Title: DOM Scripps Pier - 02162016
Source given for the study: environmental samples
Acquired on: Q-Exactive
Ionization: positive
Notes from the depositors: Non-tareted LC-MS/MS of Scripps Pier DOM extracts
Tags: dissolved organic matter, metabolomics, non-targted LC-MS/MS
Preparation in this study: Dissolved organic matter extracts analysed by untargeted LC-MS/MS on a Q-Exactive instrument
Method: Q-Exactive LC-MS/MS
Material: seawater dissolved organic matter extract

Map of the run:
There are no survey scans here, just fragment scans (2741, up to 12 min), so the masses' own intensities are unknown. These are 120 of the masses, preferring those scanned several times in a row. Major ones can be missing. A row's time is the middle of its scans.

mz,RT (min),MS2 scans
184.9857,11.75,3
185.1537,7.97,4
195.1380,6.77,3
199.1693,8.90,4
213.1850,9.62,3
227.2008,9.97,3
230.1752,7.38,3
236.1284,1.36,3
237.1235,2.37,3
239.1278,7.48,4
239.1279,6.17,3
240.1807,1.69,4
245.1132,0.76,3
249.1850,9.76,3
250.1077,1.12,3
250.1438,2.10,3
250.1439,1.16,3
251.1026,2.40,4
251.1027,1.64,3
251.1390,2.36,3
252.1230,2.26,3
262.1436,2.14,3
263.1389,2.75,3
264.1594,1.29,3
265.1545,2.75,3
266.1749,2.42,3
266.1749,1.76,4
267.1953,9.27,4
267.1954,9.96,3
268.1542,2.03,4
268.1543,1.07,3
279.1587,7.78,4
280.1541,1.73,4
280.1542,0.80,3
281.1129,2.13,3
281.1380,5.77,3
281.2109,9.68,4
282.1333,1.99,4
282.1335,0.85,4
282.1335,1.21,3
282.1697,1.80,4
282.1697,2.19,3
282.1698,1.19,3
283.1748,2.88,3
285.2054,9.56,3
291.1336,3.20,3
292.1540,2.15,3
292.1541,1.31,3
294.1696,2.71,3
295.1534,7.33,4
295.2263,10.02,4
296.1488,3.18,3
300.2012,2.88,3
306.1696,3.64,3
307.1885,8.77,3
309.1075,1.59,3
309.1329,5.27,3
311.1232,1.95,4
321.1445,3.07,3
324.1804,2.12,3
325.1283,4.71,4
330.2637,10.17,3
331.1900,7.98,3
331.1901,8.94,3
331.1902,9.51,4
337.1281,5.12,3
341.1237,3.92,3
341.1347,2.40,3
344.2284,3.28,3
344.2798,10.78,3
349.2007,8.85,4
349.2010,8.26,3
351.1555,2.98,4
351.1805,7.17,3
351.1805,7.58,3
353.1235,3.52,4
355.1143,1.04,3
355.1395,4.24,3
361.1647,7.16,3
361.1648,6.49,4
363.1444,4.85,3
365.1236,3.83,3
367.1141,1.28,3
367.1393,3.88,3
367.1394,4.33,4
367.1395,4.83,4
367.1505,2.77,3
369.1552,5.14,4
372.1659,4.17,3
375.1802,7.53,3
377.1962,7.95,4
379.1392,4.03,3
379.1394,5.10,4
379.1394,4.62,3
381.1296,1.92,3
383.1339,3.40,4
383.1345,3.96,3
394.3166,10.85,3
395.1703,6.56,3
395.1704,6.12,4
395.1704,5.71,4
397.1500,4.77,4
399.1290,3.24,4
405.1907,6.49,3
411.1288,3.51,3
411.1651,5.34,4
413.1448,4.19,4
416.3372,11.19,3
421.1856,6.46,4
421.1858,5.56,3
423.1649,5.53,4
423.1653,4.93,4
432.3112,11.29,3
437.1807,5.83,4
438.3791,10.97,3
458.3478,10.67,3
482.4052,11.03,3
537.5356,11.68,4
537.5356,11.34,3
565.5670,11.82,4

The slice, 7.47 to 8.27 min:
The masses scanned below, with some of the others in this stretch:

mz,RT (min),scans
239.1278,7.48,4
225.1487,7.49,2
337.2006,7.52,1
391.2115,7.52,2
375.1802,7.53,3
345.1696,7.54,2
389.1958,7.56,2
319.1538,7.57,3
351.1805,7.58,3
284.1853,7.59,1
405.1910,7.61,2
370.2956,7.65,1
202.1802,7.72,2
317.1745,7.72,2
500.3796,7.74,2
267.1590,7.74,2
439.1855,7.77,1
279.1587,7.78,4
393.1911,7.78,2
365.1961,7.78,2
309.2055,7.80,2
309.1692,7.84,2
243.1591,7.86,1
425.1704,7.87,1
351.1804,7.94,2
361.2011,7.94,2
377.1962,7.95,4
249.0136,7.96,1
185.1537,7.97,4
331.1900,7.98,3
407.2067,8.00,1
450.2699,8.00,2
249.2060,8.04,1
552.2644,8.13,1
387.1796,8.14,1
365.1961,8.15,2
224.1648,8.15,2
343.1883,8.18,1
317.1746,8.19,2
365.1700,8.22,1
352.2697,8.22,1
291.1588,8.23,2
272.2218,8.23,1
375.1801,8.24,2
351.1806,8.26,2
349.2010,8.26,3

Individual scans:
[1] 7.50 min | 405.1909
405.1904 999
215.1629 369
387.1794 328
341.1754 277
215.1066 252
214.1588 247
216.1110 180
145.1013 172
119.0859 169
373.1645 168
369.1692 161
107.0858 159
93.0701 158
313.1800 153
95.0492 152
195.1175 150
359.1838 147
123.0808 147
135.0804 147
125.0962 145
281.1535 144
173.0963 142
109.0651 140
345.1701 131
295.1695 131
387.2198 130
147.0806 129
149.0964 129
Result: Likely formula C22H28O7 ([M+H]+, ion C22H29O7+). Estimated probability 0.87.
Peak formulas, by exact mass:
- 93.0701 = C7H9+
- 95.0492 = C6H7O+
- 107.0858 = C8H11+
- 109.0651 = C7H9O+
- 119.0859 = C9H11+
- 123.0808 = C8H11O+
- 125.0962 = C8H13O+
- 135.0804 = C9H11O+
- 145.1013 = C11H13+
- 147.0806 = C10H11O+
- 149.0964 = C10H13O+
- 173.0963 = C12H13O+
- 195.1175 = C15H15+
- 215.1066 = C14H15O2+
- 281.1535 = C19H21O2+
- 295.1695 = C20H23O2+
- 313.1800 = C20H25O3+ (loss of C2H4O4)
- 341.1754 = C21H25O4+ (loss of CH2O2 + H2O)
- 345.1701 = C20H25O5+ (loss of C2H4O2)
- 369.1692 = C22H25O5+ (loss of 2 H2O)
- 373.1645 = C21H25O6+ (loss of CH4O)
- 387.1794 = C22H27O6+ (loss of H2O)
- 405.1904 = C22H29O7+ precursor

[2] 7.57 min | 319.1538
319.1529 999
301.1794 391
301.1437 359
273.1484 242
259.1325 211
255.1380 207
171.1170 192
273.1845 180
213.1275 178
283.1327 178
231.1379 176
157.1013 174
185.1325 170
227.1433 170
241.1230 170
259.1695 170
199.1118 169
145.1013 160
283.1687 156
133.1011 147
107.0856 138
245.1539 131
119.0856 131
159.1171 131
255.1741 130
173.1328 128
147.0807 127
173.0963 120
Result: The ion is C18H23O5+. Estimated probability 0.94.
Peak formulas, by exact mass:
- 107.0856 = C8H11+
- 119.0856 = C9H11+
- 133.1011 = C10H13+
- 145.1013 = C11H13+
- 147.0807 = C10H11O+
- 157.1013 = C12H13+
- 159.1171 = C12H15+
- 171.1170 = C13H15+
- 173.0963 = C12H13O+
- 173.1328 = C13H17+
- 185.1325 = C14H17+
- 199.1118 = C14H15O+
- 213.1275 = C15H17O+
- 227.1433 = C16H19O+ (loss of C2H4O4)
- 231.1379 = C15H19O2+ (loss of C3H4O3)
- 241.1230 = C16H17O2+ (loss of C2H6O3)
- 245.1539 = C16H21O2+ (loss of C2H2O3)
- 255.1380 = C17H19O2+ (loss of CH2O2 + H2O)
- 259.1325 = C16H19O3+ (loss of C2H4O2)
- 273.1484 = C17H21O3+ (loss of CH2O2)
- 283.1327 = C18H19O3+ (loss of 2 H2O)
- 301.1437 = C18H21O4+ (loss of H2O)
- 319.1529 = C18H23O5+ precursor
Possible structures for C18H22O5 [M+H]+ (probability):
- Eurycolactone D, CC1CC(=O)C2(C)C1=CC(=O)C1(C)C3C(=O)OC(C3C)C(O)C21 (0.27)
- not listed (0.73)

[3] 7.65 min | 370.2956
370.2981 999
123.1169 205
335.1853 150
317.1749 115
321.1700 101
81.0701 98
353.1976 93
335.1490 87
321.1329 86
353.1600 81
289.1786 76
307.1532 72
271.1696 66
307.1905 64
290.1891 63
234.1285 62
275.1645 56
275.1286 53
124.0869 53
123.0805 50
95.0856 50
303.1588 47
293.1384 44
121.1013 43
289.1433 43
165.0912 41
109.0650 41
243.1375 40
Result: By mass alone: 124.0869 C6H10N3+, 123.1169 C9H15+, 123.0805 C8H11O+, 121.1013 C9H13+, 109.0650 C7H9O+, 95.0856 C7H11+, 81.0701 C6H9+. No confident formula. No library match.

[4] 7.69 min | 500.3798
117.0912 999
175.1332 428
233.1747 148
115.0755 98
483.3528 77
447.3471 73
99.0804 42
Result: [M+NH4]+ of C24H50O9, probably PPG (8), CC(O)COC(C)COC(C)COC(C)COC(C)COC(C)COC(C)COC(C)CO. Estimated probability 0.77.
Peak formulas, by exact mass:
- 99.0804 = C6H11O+
- 115.0755 = C6H11O2+
- 117.0912 = C6H13O2+
- 175.1332 = C9H19O3+
- 233.1747 = C12H25O4+
- 483.3528 = C24H51O9+ (loss of NH3)
Possible structures for C24H50O9 [M+NH4]+ (probability):
- PPG (8), CC(O)COC(C)COC(C)COC(C)COC(C)COC(C)COC(C)COC(C)CO (0.77)
- OCCCOCCCOCCCOCCCOCCCOCCCOCCCOCCCO (0.05)
- CC(O)COC(C)COC(C)COC(C)COCC(C)OCC(C)OCC(C)OCC(C)O (0.04)
- not listed (0.14)

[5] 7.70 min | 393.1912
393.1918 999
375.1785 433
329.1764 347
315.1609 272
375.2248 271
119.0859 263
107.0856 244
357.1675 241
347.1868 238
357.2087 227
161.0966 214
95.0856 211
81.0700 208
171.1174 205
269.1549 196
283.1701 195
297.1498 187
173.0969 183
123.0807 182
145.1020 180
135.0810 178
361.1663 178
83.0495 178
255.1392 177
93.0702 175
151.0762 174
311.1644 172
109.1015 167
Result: Likely formula C21H28O7 ([M+H]+, ion C21H29O7+). Estimated probability 0.86.
Peak formulas, by exact mass:
- 81.0700 = C6H9+
- 83.0495 = C5H7O+
- 93.0702 = C7H9+
- 95.0856 = C7H11+
- 107.0856 = C8H11+
- 109.1015 = C8H13+
- 119.0859 = C9H11+
- 123.0807 = C8H11O+
- 135.0810 = C9H11O+
- 145.1020 = C11H13+
- 151.0762 = C9H11O2+
- 161.0966 = C11H13O+
- 171.1174 = C13H15+
- 173.0969 = C12H13O+
- 255.1392 = C17H19O2+
- 269.1549 = C18H21O2+
- 283.1701 = C19H23O2+
- 297.1498 = C19H21O3+
- 311.1644 = C20H23O3+
- 329.1764 = C20H25O4+ (loss of CH2O2 + H2O)
- 347.1868 = C20H27O5+ (loss of CH2O2)
- 361.1663 = C20H25O6+ (loss of CH4O)
- 393.1918 = C21H29O7+ precursor

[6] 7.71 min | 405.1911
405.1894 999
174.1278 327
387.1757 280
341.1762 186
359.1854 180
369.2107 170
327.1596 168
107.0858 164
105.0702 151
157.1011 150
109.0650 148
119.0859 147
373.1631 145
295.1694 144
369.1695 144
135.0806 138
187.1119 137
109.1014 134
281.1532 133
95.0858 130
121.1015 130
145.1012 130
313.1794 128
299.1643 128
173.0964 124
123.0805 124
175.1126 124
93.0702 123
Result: Likely formula C22H28O7 ([M+H]+, ion C22H29O7+). Estimated probability 0.86.
Peak formulas, by exact mass:
- 93.0702 = C7H9+
- 95.0858 = C7H11+
- 105.0702 = C8H9+
- 107.0858 = C8H11+
- 109.0650 = C7H9O+
- 109.1014 = C8H13+
- 119.0859 = C9H11+
- 121.1015 = C9H13+
- 123.0805 = C8H11O+
- 135.0806 = C9H11O+
- 145.1012 = C11H13+
- 157.1011 = C12H13+
- 173.0964 = C12H13O+
- 175.1126 = C12H15O+
- 187.1119 = C13H15O+
- 281.1532 = C19H21O2+
- 295.1694 = C20H23O2+
- 299.1643 = C19H23O3+
- 313.1794 = C20H25O3+ (loss of C2H4O4)
- 327.1596 = C20H23O4+ (loss of C2H6O3)
- 341.1762 = C21H25O4+ (loss of CH2O2 + H2O)
- 359.1854 = C21H27O5+ (loss of CH2O2)
- 369.1695 = C22H25O5+ (loss of 2 H2O)
- 405.1894 = C22H29O7+ precursor

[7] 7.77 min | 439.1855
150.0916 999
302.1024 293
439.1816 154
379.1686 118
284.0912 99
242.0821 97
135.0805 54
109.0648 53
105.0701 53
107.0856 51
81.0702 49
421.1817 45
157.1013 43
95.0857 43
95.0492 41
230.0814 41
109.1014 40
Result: Best ion formula, uncertain: C24H27N2O6+. Estimated probability 0.75.
Peak formulas, by exact mass:
- 81.0702 = C6H9+
- 95.0492 = C6H7O+
- 95.0857 = C7H11+
- 105.0701 = C8H9+
- 107.0856 = C8H11+
- 109.0648 = C7H9O+
- 109.1014 = C8H13+
- 135.0805 = C9H11O+
- 150.0916 = C9H12NO+
- 157.1013 = C12H13+
- 230.0814 = C13H12NO3+
- 242.0821 = C14H12NO3+
- 284.0912 = C16H14NO4+
- 302.1024 = C16H16NO5+

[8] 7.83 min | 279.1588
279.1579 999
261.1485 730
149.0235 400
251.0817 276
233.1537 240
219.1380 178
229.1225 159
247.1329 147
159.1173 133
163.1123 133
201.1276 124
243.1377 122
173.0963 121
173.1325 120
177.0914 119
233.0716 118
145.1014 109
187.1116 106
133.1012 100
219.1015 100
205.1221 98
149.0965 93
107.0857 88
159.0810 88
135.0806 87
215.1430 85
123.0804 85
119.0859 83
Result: Likely formula C16H22O4 ([M+H]+, ion C16H23O4+). Estimated probability 0.71.
Peak formulas, by exact mass:
- 107.0857 = C8H11+
- 119.0859 = C9H11+
- 123.0804 = C8H11O+
- 133.1012 = C10H13+
- 135.0806 = C9H11O+
- 145.1014 = C11H13+
- 149.0235 = C8H5O3+
- 149.0965 = C10H13O+
- 159.0810 = C11H11O+
- 159.1173 = C12H15+
- 163.1123 = C11H15O+
- 173.0963 = C12H13O+
- 173.1325 = C13H17+
- 177.0914 = C11H13O2+
- 187.1116 = C13H15O+ (loss of C3H8O3)
- 201.1276 = C14H17O+ (loss of C2H6O3)
- 205.1221 = C13H17O2+ (loss of C3H6O2)
- 215.1430 = C15H19O+ (loss of CH2O2 + H2O)
- 219.1015 = C13H15O3+ (loss of C3H8O)
- 219.1380 = C14H19O2+ (loss of C2H4O2)
- 229.1225 = C15H17O2+
- 233.1537 = C15H21O2+ (loss of CH2O2)
- 243.1377 = C16H19O2+ (loss of 2 H2O)
- 247.1329 = C15H19O3+ (loss of CH4O)
- 261.1485 = C16H21O3+ (loss of H2O)
- 279.1579 = C16H23O4+ precursor

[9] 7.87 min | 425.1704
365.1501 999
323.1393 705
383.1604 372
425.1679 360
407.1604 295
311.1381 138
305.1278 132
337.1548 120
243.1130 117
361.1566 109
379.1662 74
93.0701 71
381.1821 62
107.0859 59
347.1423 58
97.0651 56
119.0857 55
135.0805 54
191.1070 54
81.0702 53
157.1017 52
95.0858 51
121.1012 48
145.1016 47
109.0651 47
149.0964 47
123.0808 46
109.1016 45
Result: Likely formula C23H24N2O6 ([M+H]+, ion C23H25N2O6+). Estimated probability 0.85.
Peak formulas, by exact mass:
- 81.0702 = C6H9+
- 93.0701 = C7H9+
- 95.0858 = C7H11+
- 97.0651 = C6H9O+
- 107.0859 = C8H11+
- 109.0651 = C7H9O+
- 109.1016 = C8H13+
- 119.0857 = C9H11+
- 121.1012 = C9H13+
- 123.0808 = C8H11O+
- 135.0805 = C9H11O+
- 145.1016 = C11H13+
- 149.0964 = C10H13O+
- 157.1017 = C12H13+
- 191.1070 = C12H15O2+
- 243.1130 = C14H15N2O2+
- 305.1278 = C19H17N2O2+
- 323.1393 = C19H19N2O3+
- 337.1548 = C20H21N2O3+ (loss of C3H4O3)
- 365.1501 = C21H21N2O4+ (loss of C2H4O2)
- 379.1662 = C22H23N2O4+ (loss of CH2O2)
- 381.1821 = C22H25N2O4+ (loss of CO2)
- 383.1604 = C21H23N2O5+ (loss of C2H2O)
- 407.1604 = C23H23N2O5+ (loss of H2O)
- 425.1679 = C23H25N2O6+ precursor

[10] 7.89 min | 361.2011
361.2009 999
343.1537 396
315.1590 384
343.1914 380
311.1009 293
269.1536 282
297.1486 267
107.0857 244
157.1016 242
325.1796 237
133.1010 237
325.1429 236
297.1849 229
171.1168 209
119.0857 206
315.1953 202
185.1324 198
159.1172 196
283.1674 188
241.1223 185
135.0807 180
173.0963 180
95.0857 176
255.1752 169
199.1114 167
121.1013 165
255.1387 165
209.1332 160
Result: The ion is C21H29O5+. Estimated probability 1.00.
Peak formulas, by exact mass:
- 95.0857 = C7H11+
- 107.0857 = C8H11+
- 119.0857 = C9H11+
- 121.1013 = C9H13+
- 133.1010 = C10H13+
- 135.0807 = C9H11O+
- 157.1016 = C12H13+
- 159.1172 = C12H15+
- 171.1168 = C13H15+
- 173.0963 = C12H13O+
- 185.1324 = C14H17+
- 199.1114 = C14H15O+
- 209.1332 = C16H17+
- 241.1223 = C16H17O2+
- 255.1387 = C17H19O2+
- 255.1752 = C18H23O+
- 269.1536 = C18H21O2+ (loss of C3H8O3)
- 297.1486 = C19H21O3+
- 297.1849 = C20H25O2+ (loss of CH2O2 + H2O)
- 315.1590 = C19H23O4+ (loss of C2H6O)
- 315.1953 = C20H27O3+ (loss of CH2O2)
- 325.1796 = C21H25O3+ (loss of 2 H2O)
- 343.1914 = C21H27O4+ (loss of H2O)
- 361.2009 = C21H29O5+ precursor

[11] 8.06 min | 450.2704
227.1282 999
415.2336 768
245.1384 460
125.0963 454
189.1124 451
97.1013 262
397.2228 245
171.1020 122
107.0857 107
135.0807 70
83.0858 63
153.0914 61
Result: Best ion formula, uncertain: C21H40NO9+.
Peak formulas, by exact mass:
- 83.0858 = C6H11+
- 97.1013 = C7H13+
- 107.0857 = C8H11+
- 125.0963 = C8H13O+
- 135.0807 = C9H11O+
- 153.0914 = C9H13O2+
- 171.1020 = C9H15O3+
- 189.1124 = C9H17O4+
- 227.1282 = C12H19O4+
- 245.1384 = C12H21O5+
- 397.2228 = C21H33O7+ (loss of 2 H2O + NH3)
- 415.2336 = C21H35O8+ (loss of H2O + NH3)

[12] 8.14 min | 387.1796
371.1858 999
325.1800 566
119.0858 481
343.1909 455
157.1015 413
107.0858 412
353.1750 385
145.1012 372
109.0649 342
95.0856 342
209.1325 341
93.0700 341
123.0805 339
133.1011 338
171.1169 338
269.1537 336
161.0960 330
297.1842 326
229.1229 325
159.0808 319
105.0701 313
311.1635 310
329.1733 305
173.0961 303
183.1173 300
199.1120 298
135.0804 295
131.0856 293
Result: Best ion formula, uncertain: C20H28NaO6+. This ion alone may not settle the call. Estimated probability 0.56.
Peak formulas, by exact mass:
- 93.0700 = C7H9+
- 95.0856 = C7H11+
- 105.0701 = C8H9+
- 107.0858 = C8H11+
- 109.0649 = C7H9O+
- 119.0858 = C9H11+
- 123.0805 = C8H11O+
- 131.0856 = C10H11+
- 133.1011 = C10H13+
- 135.0804 = C9H11O+
- 145.1012 = C11H13+
- 157.1015 = C12H13+
- 159.0808 = C11H11O+
- 161.0960 = C11H13O+
- 171.1169 = C13H15+
- 173.0961 = C12H13O+
- 183.1173 = C14H15+
- 199.1120 = C14H15O+
- 209.1325 = C16H17+
- 229.1229 = C15H17O2+
- 269.1537 = C18H21O2+
- 311.1635 = C20H23O3+
- 329.1733 = C18H26NaO4+ (loss of C2H2O2)

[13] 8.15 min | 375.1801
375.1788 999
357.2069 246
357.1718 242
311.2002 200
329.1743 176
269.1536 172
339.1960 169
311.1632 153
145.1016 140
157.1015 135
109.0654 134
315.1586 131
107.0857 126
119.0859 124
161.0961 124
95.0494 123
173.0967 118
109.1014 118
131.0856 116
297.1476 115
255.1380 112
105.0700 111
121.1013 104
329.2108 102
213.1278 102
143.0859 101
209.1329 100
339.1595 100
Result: The ion is C21H27O6+. Estimated probability 1.00.
Peak formulas, by exact mass:
- 95.0494 = C6H7O+
- 105.0700 = C8H9+
- 107.0857 = C8H11+
- 109.0654 = C7H9O+
- 109.1014 = C8H13+
- 119.0859 = C9H11+
- 121.1013 = C9H13+
- 131.0856 = C10H11+
- 143.0859 = C11H11+
- 145.1016 = C11H13+
- 157.1015 = C12H13+
- 161.0961 = C11H13O+
- 173.0967 = C12H13O+
- 209.1329 = C16H17+
- 213.1278 = C15H17O+
- 255.1380 = C17H19O2+
- 269.1536 = C18H21O2+
- 315.1586 = C19H23O4+ (loss of C2H4O2)
- 329.1743 = C20H25O4+ (loss of CH2O2)
- 339.1595 = C21H23O4+ (loss of 2 H2O)
- 375.1788 = C21H27O6+ precursor

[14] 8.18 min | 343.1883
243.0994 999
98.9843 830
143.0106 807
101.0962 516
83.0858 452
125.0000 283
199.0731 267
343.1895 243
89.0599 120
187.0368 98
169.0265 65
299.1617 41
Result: [M+H]+ of C14H31O7P; best candidate, uncertain: bis(2-butoxyethyl) 2-hydroxyethyl phosphate, CCCCOCCOP(=O)(OCCO)OCCOCCCC. Estimated probability 0.63.
Peak formulas, by exact mass:
- 83.0858 = C6H11+
- 89.0599 = C4H9O2+
- 98.9843 = H4O4P+
- 101.0962 = C6H13O+
- 125.0000 = C2H6O4P+
- 143.0106 = C2H8O5P+
- 169.0265 = C4H10O5P+
- 187.0368 = C4H12O6P+
- 199.0731 = C6H16O5P+
- 243.0994 = C8H20O6P+
- 299.1617 = C12H28O6P+ (loss of C2H4O)
- 343.1895 = C14H32O7P+ precursor
Possible structures for C14H31O7P [M+H]+ (probability):
- bis(2-butoxyethyl) 2-hydroxyethyl phosphate, CCCCOCCOP(=O)(OCCO)OCCOCCCC (0.63)
- CCCCOCCOCCOP(=O)(O)OCCOCCCC (in silico) (0.05)
- not listed (0.32)

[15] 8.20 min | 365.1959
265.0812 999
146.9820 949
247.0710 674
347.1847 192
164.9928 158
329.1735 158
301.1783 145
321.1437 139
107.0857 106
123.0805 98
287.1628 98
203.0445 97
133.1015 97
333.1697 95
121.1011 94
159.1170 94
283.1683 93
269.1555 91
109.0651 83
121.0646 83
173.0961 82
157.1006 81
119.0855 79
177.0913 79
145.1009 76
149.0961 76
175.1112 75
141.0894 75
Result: The ion is C20H29O6+. This scan alone may not settle the call.

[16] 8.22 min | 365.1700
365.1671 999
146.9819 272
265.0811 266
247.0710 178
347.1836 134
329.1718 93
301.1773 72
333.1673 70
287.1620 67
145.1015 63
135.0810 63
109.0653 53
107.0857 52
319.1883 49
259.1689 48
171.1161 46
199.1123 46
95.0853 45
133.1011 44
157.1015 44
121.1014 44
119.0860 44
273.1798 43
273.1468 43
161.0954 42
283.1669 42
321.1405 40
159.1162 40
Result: Comes out with scan 14, and the two masses fit one molecule, C14H31O7P, as [M+H]+ there and [M+Na]+ here. Without that clue: By mass alone: 157.1015 C12H13+, 145.1015 C11H13+, 135.0810 C9H11O+, 133.1011 C10H13+, 121.1014 C9H13+, 119.0860 C9H11+, 109.0653 C7H9O+, 107.0857 C8H11+, 95.0853 C7H11+. Ranked ion formulas (unconfirmed): C14H31NaO7P+ 0.17. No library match.

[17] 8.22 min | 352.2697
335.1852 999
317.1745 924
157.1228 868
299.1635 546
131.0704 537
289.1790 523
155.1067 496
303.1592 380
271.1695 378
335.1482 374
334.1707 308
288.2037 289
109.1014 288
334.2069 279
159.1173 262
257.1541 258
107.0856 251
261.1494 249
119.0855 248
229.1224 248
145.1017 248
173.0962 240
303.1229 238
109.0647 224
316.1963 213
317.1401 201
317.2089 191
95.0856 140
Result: Best ion formula, uncertain: C17H38NO6+. The call may need more than this one scan. Some main peaks are unassigned, so the spectrum may be mixed.

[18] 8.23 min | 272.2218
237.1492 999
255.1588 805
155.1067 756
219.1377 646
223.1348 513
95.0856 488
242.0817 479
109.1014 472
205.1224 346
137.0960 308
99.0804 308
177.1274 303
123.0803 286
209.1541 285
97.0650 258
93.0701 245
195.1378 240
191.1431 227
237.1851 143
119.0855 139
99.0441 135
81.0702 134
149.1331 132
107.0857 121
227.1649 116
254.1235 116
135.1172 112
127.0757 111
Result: Likely formula C15H26O3 ([M+NH4]+, ion C15H30NO3+). Estimated probability 0.94.
Peak formulas, by exact mass:
- 81.0702 = C6H9+
- 93.0701 = C7H9+
- 95.0856 = C7H11+
- 97.0650 = C6H9O+
- 99.0441 = C5H7O2+
- 99.0804 = C6H11O+
- 107.0857 = C8H11+
- 109.1014 = C8H13+
- 119.0855 = C9H11+
- 123.0803 = C8H11O+
- 127.0757 = C7H11O2+
- 135.1172 = C10H15+
- 137.0960 = C9H13O+
- 149.1331 = C11H17+
- 155.1067 = C9H15O2+
- 177.1274 = C12H17O+
- 191.1431 = C13H19O+
- 195.1378 = C12H19O2+
- 209.1541 = C13H21O2+
- 227.1649 = C13H23O3+ (loss of C2H7N)
- 237.1851 = C15H25O2+ (loss of H2O + NH3)

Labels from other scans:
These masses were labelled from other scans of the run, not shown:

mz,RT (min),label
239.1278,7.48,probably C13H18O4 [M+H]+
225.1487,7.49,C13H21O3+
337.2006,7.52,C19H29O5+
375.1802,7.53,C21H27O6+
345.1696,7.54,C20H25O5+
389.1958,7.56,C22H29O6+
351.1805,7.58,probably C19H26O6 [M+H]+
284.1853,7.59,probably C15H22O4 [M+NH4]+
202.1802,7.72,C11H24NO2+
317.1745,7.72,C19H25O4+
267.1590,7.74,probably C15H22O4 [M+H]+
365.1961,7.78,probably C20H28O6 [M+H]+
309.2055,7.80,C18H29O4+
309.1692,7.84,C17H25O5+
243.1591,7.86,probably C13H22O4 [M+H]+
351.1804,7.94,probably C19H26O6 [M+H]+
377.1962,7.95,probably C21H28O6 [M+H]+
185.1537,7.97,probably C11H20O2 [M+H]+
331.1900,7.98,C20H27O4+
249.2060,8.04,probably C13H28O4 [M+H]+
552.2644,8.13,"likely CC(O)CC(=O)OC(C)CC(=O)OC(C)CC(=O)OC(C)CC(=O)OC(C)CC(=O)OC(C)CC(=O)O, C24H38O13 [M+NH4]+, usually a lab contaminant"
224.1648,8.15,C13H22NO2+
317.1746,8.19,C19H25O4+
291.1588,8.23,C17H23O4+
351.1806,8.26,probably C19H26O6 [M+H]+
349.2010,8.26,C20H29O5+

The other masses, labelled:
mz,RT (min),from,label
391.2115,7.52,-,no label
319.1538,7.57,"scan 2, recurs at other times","C18H23O5+ (perhaps background, or a peak's tail)"
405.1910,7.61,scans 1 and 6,probably C22H28O7 [M+H]+
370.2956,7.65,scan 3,no label
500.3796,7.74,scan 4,"likely PPG (8), C24H50O9 [M+NH4]+, usually a lab contaminant"
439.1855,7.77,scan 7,tentatively C24H27N2O6+
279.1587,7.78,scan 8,probably C16H22O4 [M+H]+
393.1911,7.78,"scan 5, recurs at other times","probably C21H28O7 [M+H]+ (perhaps background, or a peak's tail)"
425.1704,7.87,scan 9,probably C23H24N2O6 [M+H]+
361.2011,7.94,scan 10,C21H29O5+
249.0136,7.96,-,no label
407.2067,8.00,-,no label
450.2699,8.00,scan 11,tentatively C21H40NO9+
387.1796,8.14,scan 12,tentatively C20H28NaO6+
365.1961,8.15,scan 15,probably C20H29O6+
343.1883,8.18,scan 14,"tentatively bis(2-butoxyethyl) 2-hydroxyethyl phosphate, C14H31O7P [M+H]+, usually a lab contaminant"
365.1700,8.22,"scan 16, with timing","probably [M+Na]+ of the molecule that gives 343.1883 (tentatively bis(2-butoxyethyl) 2-hydroxyethyl phosphate), usually a lab contaminant"
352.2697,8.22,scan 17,tentatively C17H38NO6+ (the spectrum may be mixed)
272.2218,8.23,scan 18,probably C15H26O3 [M+NH4]+
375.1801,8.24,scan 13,C21H27O6+

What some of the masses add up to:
- At 8.18 min, 2 masses probably come from one molecule, tentatively bis(2-butoxyethyl) 2-hydroxyethyl phosphate (C14H31O7P), usually a lab contaminant: 343.1883 [M+H]+ and 365.1700 [M+Na]+.